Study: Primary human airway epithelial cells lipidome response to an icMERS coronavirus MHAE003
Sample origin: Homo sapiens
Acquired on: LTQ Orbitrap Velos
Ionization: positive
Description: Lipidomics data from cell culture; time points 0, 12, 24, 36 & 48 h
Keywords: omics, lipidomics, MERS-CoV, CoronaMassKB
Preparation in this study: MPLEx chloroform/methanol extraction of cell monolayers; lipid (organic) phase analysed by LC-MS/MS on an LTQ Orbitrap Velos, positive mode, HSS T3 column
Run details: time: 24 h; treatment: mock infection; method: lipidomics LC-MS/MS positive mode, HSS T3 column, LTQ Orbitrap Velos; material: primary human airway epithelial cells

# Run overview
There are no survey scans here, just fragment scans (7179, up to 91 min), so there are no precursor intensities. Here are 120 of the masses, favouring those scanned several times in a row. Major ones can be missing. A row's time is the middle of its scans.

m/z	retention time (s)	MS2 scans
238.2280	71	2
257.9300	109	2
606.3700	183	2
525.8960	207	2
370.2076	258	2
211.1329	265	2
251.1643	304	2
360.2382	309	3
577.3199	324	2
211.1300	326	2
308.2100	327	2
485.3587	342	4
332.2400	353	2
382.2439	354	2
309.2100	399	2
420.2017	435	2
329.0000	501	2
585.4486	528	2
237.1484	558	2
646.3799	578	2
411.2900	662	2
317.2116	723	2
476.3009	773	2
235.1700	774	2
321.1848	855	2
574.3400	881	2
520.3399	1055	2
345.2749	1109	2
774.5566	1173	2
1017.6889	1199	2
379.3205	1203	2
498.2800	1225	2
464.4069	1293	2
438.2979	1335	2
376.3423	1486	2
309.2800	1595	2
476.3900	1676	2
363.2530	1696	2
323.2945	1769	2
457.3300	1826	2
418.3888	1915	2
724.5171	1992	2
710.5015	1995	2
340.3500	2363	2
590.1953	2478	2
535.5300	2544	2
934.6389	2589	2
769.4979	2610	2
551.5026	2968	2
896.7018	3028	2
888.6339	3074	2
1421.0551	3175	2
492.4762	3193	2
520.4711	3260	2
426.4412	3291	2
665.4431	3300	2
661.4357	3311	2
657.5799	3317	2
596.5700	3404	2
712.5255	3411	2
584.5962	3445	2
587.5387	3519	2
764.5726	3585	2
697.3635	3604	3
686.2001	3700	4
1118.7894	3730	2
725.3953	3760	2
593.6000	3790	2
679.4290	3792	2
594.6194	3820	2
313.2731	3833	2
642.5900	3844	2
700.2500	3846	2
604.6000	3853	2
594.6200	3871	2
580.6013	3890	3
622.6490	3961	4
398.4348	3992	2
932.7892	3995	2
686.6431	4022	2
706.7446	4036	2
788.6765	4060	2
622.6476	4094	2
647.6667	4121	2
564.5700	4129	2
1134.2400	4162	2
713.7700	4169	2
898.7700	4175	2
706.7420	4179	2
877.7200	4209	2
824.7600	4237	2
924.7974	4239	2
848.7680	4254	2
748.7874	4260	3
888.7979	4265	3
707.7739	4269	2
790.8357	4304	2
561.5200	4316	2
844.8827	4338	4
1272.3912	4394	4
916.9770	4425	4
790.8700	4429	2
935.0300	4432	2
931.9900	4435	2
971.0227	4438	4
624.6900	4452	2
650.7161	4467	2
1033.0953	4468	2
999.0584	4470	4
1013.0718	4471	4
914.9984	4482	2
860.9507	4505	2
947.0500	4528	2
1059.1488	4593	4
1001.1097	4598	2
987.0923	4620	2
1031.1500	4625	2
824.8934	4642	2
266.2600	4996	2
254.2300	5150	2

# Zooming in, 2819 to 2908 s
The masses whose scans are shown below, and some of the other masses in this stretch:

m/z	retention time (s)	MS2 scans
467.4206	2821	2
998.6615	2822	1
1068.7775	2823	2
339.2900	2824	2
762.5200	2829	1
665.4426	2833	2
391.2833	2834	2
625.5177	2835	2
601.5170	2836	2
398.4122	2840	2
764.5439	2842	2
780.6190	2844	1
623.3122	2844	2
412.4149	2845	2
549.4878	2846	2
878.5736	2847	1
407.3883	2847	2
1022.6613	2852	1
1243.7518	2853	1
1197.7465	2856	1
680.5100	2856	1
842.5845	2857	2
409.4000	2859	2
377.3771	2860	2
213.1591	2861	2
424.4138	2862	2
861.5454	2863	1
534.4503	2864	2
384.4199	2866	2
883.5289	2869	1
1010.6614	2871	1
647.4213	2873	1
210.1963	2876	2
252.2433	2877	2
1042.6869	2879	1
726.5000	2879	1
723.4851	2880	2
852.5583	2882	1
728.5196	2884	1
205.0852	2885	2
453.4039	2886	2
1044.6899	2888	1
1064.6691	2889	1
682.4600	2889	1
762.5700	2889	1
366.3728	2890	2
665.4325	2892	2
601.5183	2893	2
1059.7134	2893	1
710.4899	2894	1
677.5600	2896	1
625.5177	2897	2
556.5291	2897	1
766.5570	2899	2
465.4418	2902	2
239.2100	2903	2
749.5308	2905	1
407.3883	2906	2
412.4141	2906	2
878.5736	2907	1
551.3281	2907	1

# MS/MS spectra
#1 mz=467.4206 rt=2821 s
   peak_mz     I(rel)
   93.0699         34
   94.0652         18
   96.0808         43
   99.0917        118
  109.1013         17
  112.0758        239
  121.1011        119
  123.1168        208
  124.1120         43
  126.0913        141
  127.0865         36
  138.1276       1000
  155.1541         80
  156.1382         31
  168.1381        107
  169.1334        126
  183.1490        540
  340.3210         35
Ion C28H55N2O3+, likely [M+H]+ of C28H54N2O3; structure open. Estimated probability 0.86. Likely class: Fatty Acyls.
Assigned peaks: m/z 183.1490 C10H19N2O+; m/z 169.1334 C9H17N2O+; m/z 168.1381 C10H18NO+; m/z 155.1541 C9H19N2+; m/z 138.1276 C9H16N+; m/z 126.0913 C7H12NO+; m/z 124.1120 C8H14N+; m/z 123.1168 C9H15+; m/z 121.1011 C9H13+; m/z 112.0758 C6H10NO+; m/z 99.0917 C5H11N2+; m/z 96.0808 C6H10N+

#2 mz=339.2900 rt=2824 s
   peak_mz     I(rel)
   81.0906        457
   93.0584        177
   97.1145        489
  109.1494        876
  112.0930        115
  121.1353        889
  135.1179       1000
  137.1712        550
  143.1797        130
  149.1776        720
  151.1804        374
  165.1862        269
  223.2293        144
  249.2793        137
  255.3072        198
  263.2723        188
Composition C21H39O3+; not identified further. This scan alone may not settle the call.

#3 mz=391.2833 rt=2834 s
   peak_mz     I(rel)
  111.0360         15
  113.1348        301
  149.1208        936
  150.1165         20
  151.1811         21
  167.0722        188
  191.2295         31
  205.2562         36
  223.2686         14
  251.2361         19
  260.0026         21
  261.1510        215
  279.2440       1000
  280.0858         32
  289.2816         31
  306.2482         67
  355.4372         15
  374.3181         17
Best ion formula, uncertain: C24H39O4+. Much of the strong signal is not assigned to this ion.

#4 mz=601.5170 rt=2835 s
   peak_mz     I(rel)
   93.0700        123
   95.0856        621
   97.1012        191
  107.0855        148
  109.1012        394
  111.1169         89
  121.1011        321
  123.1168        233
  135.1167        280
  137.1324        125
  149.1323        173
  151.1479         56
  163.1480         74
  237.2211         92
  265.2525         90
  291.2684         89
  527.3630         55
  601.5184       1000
Ion C39H69O4+, likely [M+H-H2O]+ of C39H70O5; structure open. Estimated probability 0.83.
Assigned peaks: m/z 601.5184 C39H69O4+ (precursor); m/z 291.2684 C20H35O+; m/z 265.2525 C18H33O+; m/z 237.2211 C16H29O+; m/z 163.1480 C12H19+; m/z 151.1479 C11H19+; m/z 149.1323 C11H17+; m/z 137.1324 C10H17+; m/z 135.1167 C10H15+; m/z 123.1168 C9H15+; m/z 121.1011 C9H13+; m/z 111.1169 C8H15+; m/z 109.1012 C8H13+; m/z 107.0855 C8H11+; m/z 97.1012 C7H13+; m/z 95.0856 C7H11+; m/z 93.0700 C7H9+

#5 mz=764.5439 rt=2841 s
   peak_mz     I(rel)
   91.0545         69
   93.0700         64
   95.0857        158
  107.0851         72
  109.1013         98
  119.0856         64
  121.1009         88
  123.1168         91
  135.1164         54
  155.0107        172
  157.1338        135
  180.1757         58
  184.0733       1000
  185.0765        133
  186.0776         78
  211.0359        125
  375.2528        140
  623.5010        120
Best ion formula, uncertain: C40H79NO10P+. Estimated probability 0.58. Likely class: Glycerophospholipids.
Assigned peaks: m/z 623.5010 C34H72O7P+; m/z 375.2528 C23H35O4+; m/z 211.0359 C6H12O6P+; m/z 184.0733 C5H15NO4P+; m/z 180.1757 C12H22N+; m/z 155.0107 C3H8O5P+; m/z 135.1164 C10H15+; m/z 123.1168 C9H15+; m/z 121.1009 C9H13+; m/z 119.0856 C9H11+; m/z 109.1013 C8H13+; m/z 107.0851 C8H11+; m/z 95.0857 C7H11+; m/z 93.0700 C7H9+; m/z 91.0545 C7H7+

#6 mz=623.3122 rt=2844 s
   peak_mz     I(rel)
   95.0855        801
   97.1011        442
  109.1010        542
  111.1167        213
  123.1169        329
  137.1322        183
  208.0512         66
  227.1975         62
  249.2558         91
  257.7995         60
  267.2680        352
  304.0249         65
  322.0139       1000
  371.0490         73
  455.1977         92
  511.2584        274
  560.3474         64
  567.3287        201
Small ions: 137.1322 C10H17+, 123.1169 C9H15+, 111.1167 C8H15+, 109.1010 C8H13+, 97.1011 C7H13+, 95.0855 C7H11+. No confident formula. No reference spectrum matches.

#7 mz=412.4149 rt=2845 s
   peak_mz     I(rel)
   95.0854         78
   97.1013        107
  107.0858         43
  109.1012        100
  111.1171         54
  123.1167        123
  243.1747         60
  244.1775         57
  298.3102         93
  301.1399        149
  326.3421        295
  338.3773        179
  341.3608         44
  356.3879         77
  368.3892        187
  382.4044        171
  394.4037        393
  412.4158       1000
Best ion formula, uncertain: C26H54NO2+. This scan alone may not settle the call. Estimated probability 0.75.
Assigned peaks: m/z 412.4158 C26H54NO2+ (precursor); m/z 394.4037 C26H52NO+; m/z 382.4044 C25H52NO+; m/z 368.3892 C24H50NO+; m/z 356.3879 C23H50NO+; m/z 338.3773 C23H48N+; m/z 326.3421 C21H44NO+; m/z 298.3102 C19H40NO+; m/z 123.1167 C9H15+; m/z 111.1171 C8H15+; m/z 109.1012 C8H13+; m/z 107.0858 C8H11+; m/z 97.1013 C7H13+; m/z 95.0854 C7H11+

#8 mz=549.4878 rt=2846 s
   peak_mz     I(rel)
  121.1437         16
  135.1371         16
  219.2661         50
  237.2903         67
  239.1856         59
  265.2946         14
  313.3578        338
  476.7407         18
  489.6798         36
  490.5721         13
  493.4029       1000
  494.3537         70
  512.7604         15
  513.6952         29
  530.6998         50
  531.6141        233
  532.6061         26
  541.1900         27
Composition C35H65O4+; not identified further. This scan alone may not settle the call. Much of the strong signal is not assigned to this ion.

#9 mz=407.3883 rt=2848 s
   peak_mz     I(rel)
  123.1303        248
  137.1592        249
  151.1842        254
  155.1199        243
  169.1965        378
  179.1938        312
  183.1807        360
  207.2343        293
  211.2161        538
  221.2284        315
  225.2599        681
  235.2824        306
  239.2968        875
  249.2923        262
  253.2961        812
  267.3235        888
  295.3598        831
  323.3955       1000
Composition C27H51O2+; not identified further. This scan alone may not settle the call. Much of the strong signal is not assigned to this ion.

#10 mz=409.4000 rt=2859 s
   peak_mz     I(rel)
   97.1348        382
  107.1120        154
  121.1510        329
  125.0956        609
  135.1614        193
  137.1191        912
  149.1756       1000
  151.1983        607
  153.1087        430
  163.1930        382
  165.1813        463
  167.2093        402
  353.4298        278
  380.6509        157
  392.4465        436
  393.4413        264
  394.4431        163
Composition C27H53O2+; not identified further. This scan alone may not settle the call. Much of the strong signal is not assigned to this ion.

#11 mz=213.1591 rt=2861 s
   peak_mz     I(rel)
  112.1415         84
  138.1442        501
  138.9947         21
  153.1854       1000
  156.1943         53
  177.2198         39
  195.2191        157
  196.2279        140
Best ion formula, uncertain: C11H21N2O2+. Much of the strong signal is not assigned to this ion.

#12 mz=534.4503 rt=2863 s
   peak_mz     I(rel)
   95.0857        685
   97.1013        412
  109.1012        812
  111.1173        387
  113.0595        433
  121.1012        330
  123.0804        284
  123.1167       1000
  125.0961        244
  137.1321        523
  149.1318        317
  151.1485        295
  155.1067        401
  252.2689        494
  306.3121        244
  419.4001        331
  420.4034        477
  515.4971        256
Best ion formula, uncertain: C33H60NO4+. Estimated probability 0.56.
Assigned peaks: m/z 252.2689 C17H34N+; m/z 155.1067 C9H15O2+; m/z 151.1485 C11H19+; m/z 149.1318 C11H17+; m/z 137.1321 C10H17+; m/z 125.0961 C8H13O+; m/z 123.1167 C9H15+; m/z 123.0804 C8H11O+; m/z 121.1012 C9H13+; m/z 113.0595 C6H9O2+; m/z 111.1173 C8H15+; m/z 109.1012 C8H13+; m/z 97.1013 C7H13+; m/z 95.0857 C7H11+

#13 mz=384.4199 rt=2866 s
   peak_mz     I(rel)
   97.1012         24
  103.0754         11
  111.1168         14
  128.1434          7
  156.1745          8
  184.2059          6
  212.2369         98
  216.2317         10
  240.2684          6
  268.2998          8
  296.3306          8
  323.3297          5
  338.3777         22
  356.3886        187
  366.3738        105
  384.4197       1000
Best ion formula, uncertain: C25H54NO+. Estimated probability 0.65.
Assigned peaks: m/z 384.4197 C25H54NO+ (precursor); m/z 356.3886 C23H50NO+; m/z 338.3777 C23H48N+; m/z 296.3306 C20H42N+; m/z 268.2998 C18H38N+; m/z 216.2317 C13H30NO+; m/z 212.2369 C14H30N+; m/z 156.1745 C10H22N+; m/z 111.1168 C8H15+; m/z 97.1012 C7H13+

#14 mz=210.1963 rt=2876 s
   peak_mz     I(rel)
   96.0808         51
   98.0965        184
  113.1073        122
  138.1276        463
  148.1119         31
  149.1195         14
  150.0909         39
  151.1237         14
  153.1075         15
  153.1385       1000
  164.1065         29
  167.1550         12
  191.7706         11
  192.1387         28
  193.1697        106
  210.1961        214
Ion C12H24N3+, likely [M+H]+ of C12H23N3; structure open. Estimated probability 0.85.
Assigned peaks: m/z 210.1961 C12H24N3+ (precursor); m/z 193.1697 C12H21N2+; m/z 153.1385 C9H17N2+; m/z 138.1276 C9H16N+; m/z 113.1073 C6H13N2+; m/z 98.0965 C6H12N+; m/z 96.0808 C6H10N+

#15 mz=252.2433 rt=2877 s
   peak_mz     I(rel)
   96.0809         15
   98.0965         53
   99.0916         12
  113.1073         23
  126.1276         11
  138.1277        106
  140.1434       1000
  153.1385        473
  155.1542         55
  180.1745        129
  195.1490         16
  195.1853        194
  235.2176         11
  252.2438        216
Ion C15H30N3+, likely [M+H]+ of C15H29N3; structure open. Estimated probability 0.98.
Assigned peaks: m/z 252.2438 C15H30N3+ (precursor); m/z 195.1853 C12H23N2+; m/z 180.1745 C12H22N+; m/z 155.1542 C9H19N2+; m/z 153.1385 C9H17N2+; m/z 140.1434 C9H18N+; m/z 138.1277 C9H16N+; m/z 98.0965 C6H12N+

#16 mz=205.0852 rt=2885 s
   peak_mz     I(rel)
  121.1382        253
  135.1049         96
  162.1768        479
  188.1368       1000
Best ion formula, uncertain: C12H13O3+. Much of the strong signal is not assigned to this ion.

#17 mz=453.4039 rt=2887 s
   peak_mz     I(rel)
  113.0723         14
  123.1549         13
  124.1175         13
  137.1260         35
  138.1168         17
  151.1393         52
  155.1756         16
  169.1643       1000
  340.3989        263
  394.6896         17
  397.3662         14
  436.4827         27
Composition C27H53N2O3+; not identified further. This scan alone may not settle the call. Much of the strong signal is not assigned to this ion.

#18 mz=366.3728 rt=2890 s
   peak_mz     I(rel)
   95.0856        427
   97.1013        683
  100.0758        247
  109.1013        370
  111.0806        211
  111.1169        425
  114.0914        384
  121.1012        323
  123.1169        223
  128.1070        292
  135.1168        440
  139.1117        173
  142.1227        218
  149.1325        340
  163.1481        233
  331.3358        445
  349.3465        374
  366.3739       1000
Ion C24H48NO+, likely [M+H]+ of C24H47NO; structure open. Estimated probability 0.98. Likely class: Fatty Acyls.
Assigned peaks: m/z 366.3739 C24H48NO+ (precursor); m/z 349.3465 C24H45O+; m/z 331.3358 C24H43+; m/z 163.1481 C12H19+; m/z 149.1325 C11H17+; m/z 142.1227 C8H16NO+; m/z 139.1117 C9H15O+; m/z 135.1168 C10H15+; m/z 128.1070 C7H14NO+; m/z 123.1169 C9H15+; m/z 121.1012 C9H13+; m/z 114.0914 C6H12NO+; m/z 111.1169 C8H15+; m/z 111.0806 C7H11O+; m/z 109.1013 C8H13+; m/z 100.0758 C5H10NO+; m/z 97.1013 C7H13+; m/z 95.0856 C7H11+

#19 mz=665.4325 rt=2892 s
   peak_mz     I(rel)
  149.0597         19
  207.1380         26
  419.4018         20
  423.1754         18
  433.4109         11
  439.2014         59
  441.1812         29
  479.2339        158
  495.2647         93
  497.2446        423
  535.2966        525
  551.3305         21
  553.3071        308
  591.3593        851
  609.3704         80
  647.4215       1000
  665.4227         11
Neutral losses: H2O to 647.4215. Formula candidates: C41H62O5P+ 0.27; C31H61N4O11+ 0.08. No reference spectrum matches.

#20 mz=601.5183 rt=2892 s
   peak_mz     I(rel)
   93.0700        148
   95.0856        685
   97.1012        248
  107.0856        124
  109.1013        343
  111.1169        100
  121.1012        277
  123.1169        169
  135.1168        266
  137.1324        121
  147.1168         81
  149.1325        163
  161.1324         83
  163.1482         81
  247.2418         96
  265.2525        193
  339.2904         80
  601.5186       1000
Ion C39H69O4+, likely [M+H-H2O]+ of C39H70O5; structure open. Estimated probability 0.83.
Assigned peaks: m/z 601.5186 C39H69O4+ (precursor); m/z 339.2904 C21H39O3+; m/z 265.2525 C18H33O+; m/z 247.2418 C18H31+; m/z 163.1482 C12H19+; m/z 161.1324 C12H17+; m/z 149.1325 C11H17+; m/z 147.1168 C11H15+; m/z 137.1324 C10H17+; m/z 135.1168 C10H15+; m/z 123.1169 C9H15+; m/z 121.1012 C9H13+; m/z 111.1169 C8H15+; m/z 109.1013 C8H13+; m/z 107.0856 C8H11+; m/z 97.1012 C7H13+; m/z 95.0856 C7H11+; m/z 93.0700 C7H9+

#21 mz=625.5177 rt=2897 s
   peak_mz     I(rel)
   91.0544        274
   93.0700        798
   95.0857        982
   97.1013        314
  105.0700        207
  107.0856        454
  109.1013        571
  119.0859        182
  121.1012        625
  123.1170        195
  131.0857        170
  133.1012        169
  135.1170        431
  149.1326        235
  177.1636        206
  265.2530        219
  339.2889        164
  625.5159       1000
Ion C41H69O4+, likely [M+H-H2O]+ of C41H70O5; structure open. Estimated probability 0.95.
Assigned peaks: m/z 625.5159 C41H69O4+ (precursor); m/z 339.2889 C21H39O3+; m/z 265.2530 C18H33O+; m/z 177.1636 C13H21+; m/z 149.1326 C11H17+; m/z 135.1170 C10H15+; m/z 133.1012 C10H13+; m/z 131.0857 C10H11+; m/z 123.1170 C9H15+; m/z 121.1012 C9H13+; m/z 119.0859 C9H11+; m/z 109.1013 C8H13+; m/z 107.0856 C8H11+; m/z 105.0700 C8H9+; m/z 97.1013 C7H13+; m/z 95.0857 C7H11+; m/z 93.0700 C7H9+; m/z 91.0544 C7H7+

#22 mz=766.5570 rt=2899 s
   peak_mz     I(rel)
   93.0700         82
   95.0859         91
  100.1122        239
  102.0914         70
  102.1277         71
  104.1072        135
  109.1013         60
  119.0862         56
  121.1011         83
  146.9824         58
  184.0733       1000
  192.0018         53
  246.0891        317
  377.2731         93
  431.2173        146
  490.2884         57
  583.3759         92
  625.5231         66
Best ion formula, uncertain: C40H81NO10P+. Estimated probability 0.59. Likely class: Glycerophospholipids.
Assigned peaks: m/z 246.0891 C10H17NO4P+; m/z 184.0733 C5H15NO4P+; m/z 121.1011 C9H13+; m/z 119.0862 C9H11+; m/z 109.1013 C8H13+; m/z 104.1072 C5H14NO+; m/z 102.1277 C6H16N+; m/z 102.0914 C5H12NO+; m/z 100.1122 C6H14N+; m/z 95.0859 C7H11+; m/z 93.0700 C7H9+

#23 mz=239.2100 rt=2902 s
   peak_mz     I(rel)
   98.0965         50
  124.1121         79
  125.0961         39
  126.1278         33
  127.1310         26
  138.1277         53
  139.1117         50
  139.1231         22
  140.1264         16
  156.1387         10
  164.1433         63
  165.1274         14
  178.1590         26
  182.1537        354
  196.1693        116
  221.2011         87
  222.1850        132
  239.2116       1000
Composition C14H27N2O+; not identified further. Estimated probability 0.95.
Assigned peaks: m/z 239.2116 C14H27N2O+ (precursor); m/z 222.1850 C14H24NO+; m/z 221.2011 C14H25N2+; m/z 196.1693 C12H22NO+; m/z 182.1537 C11H20NO+; m/z 178.1590 C12H20N+; m/z 165.1274 C11H17O+; m/z 164.1433 C11H18N+; m/z 139.1231 C8H15N2+; m/z 139.1117 C9H15O+; m/z 138.1277 C9H16N+; m/z 126.1278 C8H16N+; m/z 125.0961 C8H13O+; m/z 124.1121 C8H14N+; m/z 98.0965 C6H12N+

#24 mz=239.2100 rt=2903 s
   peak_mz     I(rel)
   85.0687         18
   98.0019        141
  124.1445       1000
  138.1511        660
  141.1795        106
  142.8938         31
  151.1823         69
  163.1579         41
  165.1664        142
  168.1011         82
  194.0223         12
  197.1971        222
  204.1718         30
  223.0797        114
Composition C14H27N2O+; not identified further. This scan alone may not settle the call. Much of the strong signal is not assigned to this ion.

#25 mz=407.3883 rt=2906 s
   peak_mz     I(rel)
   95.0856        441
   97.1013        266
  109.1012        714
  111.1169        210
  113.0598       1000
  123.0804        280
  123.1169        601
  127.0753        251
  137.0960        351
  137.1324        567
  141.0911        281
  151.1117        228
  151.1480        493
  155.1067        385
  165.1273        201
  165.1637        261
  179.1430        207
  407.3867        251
Composition C27H51O2+; not identified further. Estimated probability 0.94.
Assigned peaks: m/z 407.3867 C27H51O2+ (precursor); m/z 179.1430 C12H19O+; m/z 165.1637 C12H21+; m/z 165.1273 C11H17O+; m/z 155.1067 C9H15O2+; m/z 151.1480 C11H19+; m/z 151.1117 C10H15O+; m/z 141.0911 C8H13O2+; m/z 137.1324 C10H17+; m/z 137.0960 C9H13O+; m/z 127.0753 C7H11O2+; m/z 123.1169 C9H15+; m/z 123.0804 C8H11O+; m/z 113.0598 C6H9O2+; m/z 111.1169 C8H15+; m/z 109.1012 C8H13+; m/z 97.1013 C7H13+; m/z 95.0856 C7H11+

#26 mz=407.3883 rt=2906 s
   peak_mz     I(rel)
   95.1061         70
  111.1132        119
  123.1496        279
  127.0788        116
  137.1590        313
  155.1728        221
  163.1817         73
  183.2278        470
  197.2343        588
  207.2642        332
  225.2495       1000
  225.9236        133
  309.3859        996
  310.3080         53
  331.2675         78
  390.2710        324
Composition C27H51O2+; not identified further. This scan alone may not settle the call. Much of the strong signal is not assigned to this ion.

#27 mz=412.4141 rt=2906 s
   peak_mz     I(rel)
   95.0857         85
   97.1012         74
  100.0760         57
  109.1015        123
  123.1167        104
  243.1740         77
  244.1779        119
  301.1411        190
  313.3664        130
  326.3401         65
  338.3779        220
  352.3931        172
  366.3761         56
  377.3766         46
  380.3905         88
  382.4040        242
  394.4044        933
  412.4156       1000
Ion C26H54NO2+, likely [M+H]+ of C26H53NO2; structure open. Estimated probability 0.83.
Assigned peaks: m/z 412.4156 C26H54NO2+ (precursor); m/z 394.4044 C26H52NO+; m/z 382.4040 C25H52NO+; m/z 380.3905 C25H50NO+; m/z 377.3766 C26H49O+; m/z 352.3931 C24H50N+; m/z 338.3779 C23H48N+; m/z 326.3401 C21H44NO+; m/z 123.1167 C9H15+; m/z 109.1015 C8H13+; m/z 100.0760 C5H10NO+; m/z 97.1012 C7H13+; m/z 95.0857 C7H11+

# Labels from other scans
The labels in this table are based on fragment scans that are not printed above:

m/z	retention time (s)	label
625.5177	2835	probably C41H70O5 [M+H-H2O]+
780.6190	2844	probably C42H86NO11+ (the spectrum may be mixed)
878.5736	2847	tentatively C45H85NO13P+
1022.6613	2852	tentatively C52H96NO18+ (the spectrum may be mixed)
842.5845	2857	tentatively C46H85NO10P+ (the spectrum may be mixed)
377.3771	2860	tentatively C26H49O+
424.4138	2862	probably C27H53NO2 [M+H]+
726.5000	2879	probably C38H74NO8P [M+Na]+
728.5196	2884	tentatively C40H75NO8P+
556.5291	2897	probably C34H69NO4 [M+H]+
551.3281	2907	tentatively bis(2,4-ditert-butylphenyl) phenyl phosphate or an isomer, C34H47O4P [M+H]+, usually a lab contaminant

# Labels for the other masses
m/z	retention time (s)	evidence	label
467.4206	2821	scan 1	probably C28H54N2O3 [M+H]+
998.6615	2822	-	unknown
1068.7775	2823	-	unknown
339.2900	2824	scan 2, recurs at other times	probably C21H39O3+ (perhaps background, or a peak's tail)
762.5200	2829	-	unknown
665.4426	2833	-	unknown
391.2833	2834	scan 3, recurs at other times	tentatively C24H39O4+ (the spectrum may be mixed) (perhaps background, or a peak's tail)
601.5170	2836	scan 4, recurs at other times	probably C39H70O5 [M+H-H2O]+ (perhaps background, or a peak's tail)
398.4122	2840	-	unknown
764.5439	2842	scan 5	tentatively C40H79NO10P+
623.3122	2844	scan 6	unknown
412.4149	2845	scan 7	tentatively C26H54NO2+
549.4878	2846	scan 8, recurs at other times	probably C35H65O4+ (the spectrum may be mixed) (perhaps background, or a peak's tail)
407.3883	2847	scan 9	probably C27H51O2+ (the spectrum may be mixed)
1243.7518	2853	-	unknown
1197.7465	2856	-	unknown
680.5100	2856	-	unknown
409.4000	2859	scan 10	probably C27H53O2+ (the spectrum may be mixed)
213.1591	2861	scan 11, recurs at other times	tentatively C11H21N2O2+ (the spectrum may be mixed) (perhaps background, or a peak's tail)
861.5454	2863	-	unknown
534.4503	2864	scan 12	tentatively C33H60NO4+
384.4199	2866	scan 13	tentatively C25H54NO+
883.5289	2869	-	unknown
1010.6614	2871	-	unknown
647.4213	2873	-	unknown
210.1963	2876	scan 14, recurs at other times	probably C12H23N3 [M+H]+ (perhaps background, or a peak's tail)
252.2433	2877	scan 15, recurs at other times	probably C15H29N3 [M+H]+ (perhaps background, or a peak's tail)
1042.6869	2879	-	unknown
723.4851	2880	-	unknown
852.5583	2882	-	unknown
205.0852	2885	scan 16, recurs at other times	tentatively C12H13O3+ (the spectrum may be mixed) (perhaps background, or a peak's tail)
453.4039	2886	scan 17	probably C27H53N2O3+ (the spectrum may be mixed)
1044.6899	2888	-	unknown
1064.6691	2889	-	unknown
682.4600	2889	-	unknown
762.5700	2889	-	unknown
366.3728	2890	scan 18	probably C24H47NO [M+H]+
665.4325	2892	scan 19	unknown
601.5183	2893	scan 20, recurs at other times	probably C39H70O5 [M+H-H2O]+ (perhaps background, or a peak's tail)
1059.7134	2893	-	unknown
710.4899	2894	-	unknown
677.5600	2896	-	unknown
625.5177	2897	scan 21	probably C41H70O5 [M+H-H2O]+
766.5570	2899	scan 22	tentatively C40H81NO10P+
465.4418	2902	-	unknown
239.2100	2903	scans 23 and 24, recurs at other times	C14H27N2O+ (perhaps background, or a peak's tail)
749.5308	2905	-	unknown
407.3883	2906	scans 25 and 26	C27H51O2+
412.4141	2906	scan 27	probably C26H53NO2 [M+H]+
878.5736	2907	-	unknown